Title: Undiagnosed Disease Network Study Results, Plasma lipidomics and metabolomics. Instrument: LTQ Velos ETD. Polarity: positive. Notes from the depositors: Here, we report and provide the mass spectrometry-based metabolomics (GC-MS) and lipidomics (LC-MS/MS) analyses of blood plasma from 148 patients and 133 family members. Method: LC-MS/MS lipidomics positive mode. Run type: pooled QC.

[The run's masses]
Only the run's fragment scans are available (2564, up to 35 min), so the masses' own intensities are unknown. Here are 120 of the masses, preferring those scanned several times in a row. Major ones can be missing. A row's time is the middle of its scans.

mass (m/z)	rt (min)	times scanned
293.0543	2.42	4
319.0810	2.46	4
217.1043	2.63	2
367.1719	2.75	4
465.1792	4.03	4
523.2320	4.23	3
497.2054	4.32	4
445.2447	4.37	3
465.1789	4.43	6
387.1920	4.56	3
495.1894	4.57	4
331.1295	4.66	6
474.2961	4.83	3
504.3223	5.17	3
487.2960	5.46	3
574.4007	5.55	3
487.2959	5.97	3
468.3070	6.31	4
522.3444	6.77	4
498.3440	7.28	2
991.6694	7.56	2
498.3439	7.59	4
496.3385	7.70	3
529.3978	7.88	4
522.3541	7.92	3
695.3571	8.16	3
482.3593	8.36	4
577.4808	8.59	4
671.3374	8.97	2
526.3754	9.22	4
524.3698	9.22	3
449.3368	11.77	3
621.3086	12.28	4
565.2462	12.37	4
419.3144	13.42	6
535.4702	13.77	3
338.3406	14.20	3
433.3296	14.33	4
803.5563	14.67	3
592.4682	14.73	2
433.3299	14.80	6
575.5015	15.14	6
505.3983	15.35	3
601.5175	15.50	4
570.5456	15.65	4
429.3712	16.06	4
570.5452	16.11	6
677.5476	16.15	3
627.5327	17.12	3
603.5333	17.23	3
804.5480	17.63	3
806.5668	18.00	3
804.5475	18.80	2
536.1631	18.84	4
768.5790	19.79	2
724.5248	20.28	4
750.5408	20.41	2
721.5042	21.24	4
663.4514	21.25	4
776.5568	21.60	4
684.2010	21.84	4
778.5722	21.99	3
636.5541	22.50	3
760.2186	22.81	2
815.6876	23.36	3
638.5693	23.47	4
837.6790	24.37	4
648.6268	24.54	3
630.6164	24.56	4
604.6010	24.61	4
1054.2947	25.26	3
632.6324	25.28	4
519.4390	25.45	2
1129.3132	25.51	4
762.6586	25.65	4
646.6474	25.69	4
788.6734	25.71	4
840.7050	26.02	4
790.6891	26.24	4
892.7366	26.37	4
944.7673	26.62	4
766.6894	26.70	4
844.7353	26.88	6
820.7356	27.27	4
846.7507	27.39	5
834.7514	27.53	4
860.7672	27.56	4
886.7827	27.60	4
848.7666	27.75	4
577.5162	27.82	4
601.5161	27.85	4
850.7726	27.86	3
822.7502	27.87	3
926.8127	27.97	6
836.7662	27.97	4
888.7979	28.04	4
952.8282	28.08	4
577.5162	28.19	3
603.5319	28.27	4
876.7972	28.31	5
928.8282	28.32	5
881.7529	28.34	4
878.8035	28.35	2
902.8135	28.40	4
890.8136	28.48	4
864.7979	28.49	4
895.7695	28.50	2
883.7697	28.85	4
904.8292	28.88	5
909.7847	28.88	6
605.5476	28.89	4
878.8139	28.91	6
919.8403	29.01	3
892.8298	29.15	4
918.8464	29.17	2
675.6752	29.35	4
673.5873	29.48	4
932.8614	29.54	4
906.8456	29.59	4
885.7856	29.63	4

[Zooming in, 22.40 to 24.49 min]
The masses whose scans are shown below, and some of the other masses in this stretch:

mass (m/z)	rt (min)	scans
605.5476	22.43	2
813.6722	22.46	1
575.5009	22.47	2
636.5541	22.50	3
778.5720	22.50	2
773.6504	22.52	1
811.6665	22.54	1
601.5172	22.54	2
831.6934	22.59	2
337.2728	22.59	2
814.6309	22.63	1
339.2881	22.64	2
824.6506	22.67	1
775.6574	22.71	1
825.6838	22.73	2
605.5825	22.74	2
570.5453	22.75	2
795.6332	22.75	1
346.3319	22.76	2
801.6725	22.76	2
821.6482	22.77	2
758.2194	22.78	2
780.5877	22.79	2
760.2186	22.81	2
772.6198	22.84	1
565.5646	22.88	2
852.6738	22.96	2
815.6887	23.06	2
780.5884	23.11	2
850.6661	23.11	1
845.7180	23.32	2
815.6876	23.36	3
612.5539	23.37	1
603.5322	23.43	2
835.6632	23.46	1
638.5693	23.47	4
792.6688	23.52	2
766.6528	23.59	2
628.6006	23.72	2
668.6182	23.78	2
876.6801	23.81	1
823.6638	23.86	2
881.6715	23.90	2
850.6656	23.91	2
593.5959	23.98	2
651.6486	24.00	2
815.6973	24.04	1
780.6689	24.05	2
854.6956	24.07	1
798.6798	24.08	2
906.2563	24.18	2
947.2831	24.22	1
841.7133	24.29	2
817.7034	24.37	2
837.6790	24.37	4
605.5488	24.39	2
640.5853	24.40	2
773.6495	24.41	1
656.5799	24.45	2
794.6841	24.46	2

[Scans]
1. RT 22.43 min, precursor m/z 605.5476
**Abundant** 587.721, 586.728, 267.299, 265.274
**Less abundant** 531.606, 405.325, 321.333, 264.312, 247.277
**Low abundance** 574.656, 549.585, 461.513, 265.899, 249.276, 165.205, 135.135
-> Ion formula C39H73O4+; adduct and structure open. This scan alone may not settle the call.

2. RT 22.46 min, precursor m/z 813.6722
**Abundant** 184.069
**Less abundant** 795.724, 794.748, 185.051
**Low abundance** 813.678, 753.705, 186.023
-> Tentative composition C47H92N2O6P+. The selected precursor is its M+2 isotope peak.

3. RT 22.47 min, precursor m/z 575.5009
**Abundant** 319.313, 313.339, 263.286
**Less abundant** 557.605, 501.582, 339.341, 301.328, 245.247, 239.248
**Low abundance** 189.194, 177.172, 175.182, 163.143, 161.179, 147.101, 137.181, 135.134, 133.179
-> Tentative composition C37H67O4+. This scan alone may not settle the call.

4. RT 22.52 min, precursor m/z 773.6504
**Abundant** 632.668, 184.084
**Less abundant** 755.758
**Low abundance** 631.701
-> Likely formula C44H89N2O6P ([M+H]+, ion C44H90N2O6P+). Likely class: Sphingolipids. This scan alone may not settle the call.
Peak formulas, by exact mass:
  184.084 C8H12N2O3+•
  632.668 C43H86NO+ loss of CH4NO5P

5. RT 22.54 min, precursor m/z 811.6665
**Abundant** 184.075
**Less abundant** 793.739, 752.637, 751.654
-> A weak lead: SM 42:3;O2, C47H91N2O6P, [M+H]+.
Peak formulas, by exact mass:
  184.075 C12H10NO+

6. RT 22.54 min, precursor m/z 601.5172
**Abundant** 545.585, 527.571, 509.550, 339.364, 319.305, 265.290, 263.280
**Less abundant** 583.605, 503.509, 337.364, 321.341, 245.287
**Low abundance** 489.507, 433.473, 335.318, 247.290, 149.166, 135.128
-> Tentative composition C39H69O4+.

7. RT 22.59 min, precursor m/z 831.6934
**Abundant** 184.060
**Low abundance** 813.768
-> Likely formula C47H95N2O7P ([M+H]+, ion C47H96N2O7P+). This scan alone may not settle the call.
Peak formulas, by exact mass:
  184.060 C8H10NO4+

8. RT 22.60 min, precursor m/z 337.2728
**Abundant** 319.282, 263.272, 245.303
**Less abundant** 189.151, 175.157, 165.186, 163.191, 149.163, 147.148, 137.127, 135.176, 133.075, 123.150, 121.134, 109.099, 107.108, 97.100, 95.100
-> Ion formula C21H37O3+; adduct and structure open. Some main peaks are unassigned, so the spectrum may be mixed.

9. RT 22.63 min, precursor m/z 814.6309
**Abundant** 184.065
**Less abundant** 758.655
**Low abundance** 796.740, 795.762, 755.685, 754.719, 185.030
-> Tentative composition C46H89NO8P+.

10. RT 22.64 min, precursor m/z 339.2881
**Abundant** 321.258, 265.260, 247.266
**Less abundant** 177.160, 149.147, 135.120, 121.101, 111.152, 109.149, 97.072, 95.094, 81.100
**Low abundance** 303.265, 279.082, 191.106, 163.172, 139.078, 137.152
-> Ion formula C21H39O3+; adduct and structure open. This scan alone may not settle the call.

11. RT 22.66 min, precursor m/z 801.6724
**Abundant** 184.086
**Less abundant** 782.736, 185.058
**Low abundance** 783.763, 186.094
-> A weak lead: SM 41:2;O2, C46H91N2O6P, [M+H]+. The selected precursor is its M+2 isotope peak.

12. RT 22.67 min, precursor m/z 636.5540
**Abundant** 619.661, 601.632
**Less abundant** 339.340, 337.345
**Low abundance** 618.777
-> Ion formula C39H74NO5+; adduct and structure open. This scan alone may not settle the call. Some main peaks are unassigned, so the spectrum may be mixed.

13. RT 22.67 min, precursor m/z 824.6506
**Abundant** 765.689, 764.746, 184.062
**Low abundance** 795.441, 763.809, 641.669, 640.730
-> Tentative composition C48H91NO7P+. This scan alone may not settle the call.

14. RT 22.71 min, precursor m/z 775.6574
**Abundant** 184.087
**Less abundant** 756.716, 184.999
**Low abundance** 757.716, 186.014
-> A weak lead: PE-Cer 42:1;O2, C44H89N2O6P, [M+H]+. The selected precursor is its M+2 isotope peak.

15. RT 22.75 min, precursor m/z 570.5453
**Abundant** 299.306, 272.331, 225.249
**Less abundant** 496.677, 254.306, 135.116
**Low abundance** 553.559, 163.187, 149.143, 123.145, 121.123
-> Tentative composition C35H72NO4+. This scan alone may not settle the call.

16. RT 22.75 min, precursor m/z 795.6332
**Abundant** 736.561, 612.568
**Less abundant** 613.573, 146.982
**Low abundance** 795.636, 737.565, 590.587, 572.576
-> Likely formula C44H89N2O6P ([M+Na]+, ion C44H89N2NaO6P+). Likely class: Sphingolipids.
Peak formulas, by exact mass:
  146.982 C2H5NaO4P+
  736.561 C41H80NNaO6P+ loss of C3H9N
  795.636 C44H89N2NaO6P+ (precursor)

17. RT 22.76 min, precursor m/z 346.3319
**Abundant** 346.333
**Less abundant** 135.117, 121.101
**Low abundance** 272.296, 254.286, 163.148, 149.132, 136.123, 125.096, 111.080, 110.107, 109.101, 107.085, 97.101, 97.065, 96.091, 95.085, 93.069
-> Small ions: 135.117 C10H15+, 125.096 C8H13O+, 121.101 C9H13+, 111.080 C7H11O+, 109.101 C8H13+, 107.085 C8H11+, 97.101 C7H13+, 97.065 C6H9O+, 95.085 C7H11+, 93.069 C7H9+. No confident formula. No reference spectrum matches.

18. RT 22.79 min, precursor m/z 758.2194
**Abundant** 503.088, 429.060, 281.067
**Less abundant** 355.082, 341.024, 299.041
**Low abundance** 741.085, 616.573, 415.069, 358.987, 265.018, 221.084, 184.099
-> Likely siloxane background ion. This scan alone may not settle the call.

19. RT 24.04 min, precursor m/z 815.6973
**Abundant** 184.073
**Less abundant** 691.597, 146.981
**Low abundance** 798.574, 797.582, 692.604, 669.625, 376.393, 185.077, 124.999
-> Lipid SM 42:1;O2 (C47H95N2O6P, [M+H]+); chains and positions are not fixed.
Peak formulas, by exact mass:
  184.073 C5H15NO4P+
  376.393 C26H50N+
  691.597 C40H84O6P+ loss of C7H12N2

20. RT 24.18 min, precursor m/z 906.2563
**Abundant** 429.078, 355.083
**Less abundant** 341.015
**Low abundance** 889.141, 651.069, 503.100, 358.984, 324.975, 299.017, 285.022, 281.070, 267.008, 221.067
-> Likely siloxane background ion. This scan alone may not settle the call.

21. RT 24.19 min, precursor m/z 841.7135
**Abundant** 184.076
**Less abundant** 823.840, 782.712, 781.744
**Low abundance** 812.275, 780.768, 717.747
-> Likely the lipid SM 44:2;O2 (C49H97N2O6P, [M+H]+). This scan alone may not settle the call.
Peak formulas, by exact mass:
  184.076 C12H10NO+
  782.712 C48H97NO4P+ loss of CHNO2

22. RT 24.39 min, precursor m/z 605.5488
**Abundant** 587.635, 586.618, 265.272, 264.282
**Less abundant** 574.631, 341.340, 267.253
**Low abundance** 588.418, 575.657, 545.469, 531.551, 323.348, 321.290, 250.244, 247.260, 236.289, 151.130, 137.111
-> Ion formula C39H73O4+; adduct and structure open. This scan alone may not settle the call.

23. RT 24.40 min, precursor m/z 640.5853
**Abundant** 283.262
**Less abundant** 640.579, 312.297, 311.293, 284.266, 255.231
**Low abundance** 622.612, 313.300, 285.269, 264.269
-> Tentative composition C39H78NO5+.
Peak formulas, by exact mass:
  255.231 C16H31O2+
  283.262 C18H35O2+
  311.293 C20H39O2+
  640.579 C39H78NO5+ (precursor)

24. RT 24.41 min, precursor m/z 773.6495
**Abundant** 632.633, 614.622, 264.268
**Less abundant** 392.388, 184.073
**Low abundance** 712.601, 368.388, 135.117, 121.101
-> Ion formula C44H90N2O6P+; adduct and structure open. Likely class: Organic phosphoric acids and derivatives.
Peak formulas, by exact mass:
  184.073 C5H15NO4P+
  264.268 C18H34N+
  392.388 C26H50NO+
  614.622 C42H80NO+
  632.633 C42H82NO2+ loss of C2H8NO4P

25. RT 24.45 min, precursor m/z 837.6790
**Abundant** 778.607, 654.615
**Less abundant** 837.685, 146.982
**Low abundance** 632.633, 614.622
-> Likely the lipid SM 42:1;O2 (C47H95N2O6P, [M+Na]+).
Peak formulas, by exact mass:
  146.982 C2H5NaO4P+
  778.607 C44H86NNaO6P+ loss of C3H9N
  837.685 C47H95N2NaO6P+ (precursor)

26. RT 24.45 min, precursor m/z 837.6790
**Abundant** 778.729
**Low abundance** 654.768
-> Ion formula C47H95N2NaO6P+; adduct and structure open. This ion alone may not settle the call. Some main peaks are unassigned, so the spectrum may be mixed.

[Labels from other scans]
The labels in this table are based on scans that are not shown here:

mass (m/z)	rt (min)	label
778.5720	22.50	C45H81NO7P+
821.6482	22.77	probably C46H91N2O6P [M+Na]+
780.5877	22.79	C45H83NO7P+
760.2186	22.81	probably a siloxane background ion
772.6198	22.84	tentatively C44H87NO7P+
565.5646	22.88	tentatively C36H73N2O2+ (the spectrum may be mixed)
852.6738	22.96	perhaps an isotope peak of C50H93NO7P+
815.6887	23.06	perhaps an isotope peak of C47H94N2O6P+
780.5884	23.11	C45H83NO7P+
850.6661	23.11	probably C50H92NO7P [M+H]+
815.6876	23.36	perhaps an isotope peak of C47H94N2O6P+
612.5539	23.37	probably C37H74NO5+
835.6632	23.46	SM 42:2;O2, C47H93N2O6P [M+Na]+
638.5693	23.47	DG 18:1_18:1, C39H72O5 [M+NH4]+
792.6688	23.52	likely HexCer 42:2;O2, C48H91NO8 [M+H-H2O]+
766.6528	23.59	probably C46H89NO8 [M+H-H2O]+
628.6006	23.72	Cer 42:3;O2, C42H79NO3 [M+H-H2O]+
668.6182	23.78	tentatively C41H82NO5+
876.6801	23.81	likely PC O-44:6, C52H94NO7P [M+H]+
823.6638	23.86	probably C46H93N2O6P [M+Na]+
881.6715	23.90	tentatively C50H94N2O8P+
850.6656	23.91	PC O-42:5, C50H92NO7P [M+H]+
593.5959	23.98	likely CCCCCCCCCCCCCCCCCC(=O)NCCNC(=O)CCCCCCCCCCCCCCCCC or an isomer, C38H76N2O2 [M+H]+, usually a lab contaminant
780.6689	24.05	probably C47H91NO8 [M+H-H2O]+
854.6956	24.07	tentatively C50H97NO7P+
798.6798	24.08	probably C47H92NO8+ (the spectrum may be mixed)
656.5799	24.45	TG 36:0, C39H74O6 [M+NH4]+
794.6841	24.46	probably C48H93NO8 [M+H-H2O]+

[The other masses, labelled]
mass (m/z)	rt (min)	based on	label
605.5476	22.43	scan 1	probably C39H73O4+
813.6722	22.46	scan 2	perhaps an isotope peak of C47H92N2O6P+
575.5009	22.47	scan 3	tentatively C37H67O4+
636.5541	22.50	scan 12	probably C39H74NO5+ (the spectrum may be mixed)
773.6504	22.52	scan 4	probably C44H89N2O6P [M+H]+
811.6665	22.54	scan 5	tentatively SM 42:3;O2, C47H91N2O6P [M+H]+
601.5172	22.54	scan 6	tentatively C39H69O4+
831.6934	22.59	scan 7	probably C47H95N2O7P [M+H]+
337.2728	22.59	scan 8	probably C21H37O3+ (the spectrum may be mixed)
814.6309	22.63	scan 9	tentatively C46H89NO8P+
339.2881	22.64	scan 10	probably C21H39O3+
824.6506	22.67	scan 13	tentatively C48H91NO7P+
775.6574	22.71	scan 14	perhaps an isotope peak of C44H90N2O6P+
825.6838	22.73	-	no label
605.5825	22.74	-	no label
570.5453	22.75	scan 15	tentatively C35H72NO4+
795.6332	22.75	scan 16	probably C44H89N2O6P [M+Na]+
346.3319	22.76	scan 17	no label
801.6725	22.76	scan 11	perhaps an isotope peak of C46H92N2O6P+
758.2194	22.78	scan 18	probably a siloxane background ion
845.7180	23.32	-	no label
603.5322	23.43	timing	probably [M+H-H2O]+ of the molecule that gives 638.5693 (DG 18:1_18:1)
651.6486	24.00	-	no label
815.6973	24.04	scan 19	SM 42:1;O2, C47H95N2O6P [M+H]+
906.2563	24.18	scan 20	probably a siloxane background ion
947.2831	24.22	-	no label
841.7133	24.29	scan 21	likely SM 44:2;O2, C49H97N2O6P [M+H]+
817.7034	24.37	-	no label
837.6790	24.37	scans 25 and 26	likely SM 42:1;O2, C47H95N2O6P [M+Na]+
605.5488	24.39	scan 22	probably C39H73O4+
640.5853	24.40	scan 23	tentatively C39H78NO5+
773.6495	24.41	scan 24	C44H90N2O6P+

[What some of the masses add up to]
- At 23.47 min, 2 masses probably come from one molecule, DG 18:1_18:1 (C39H72O5): 638.5693 [M+NH4]+ and 603.5322 [M+H-H2O]+.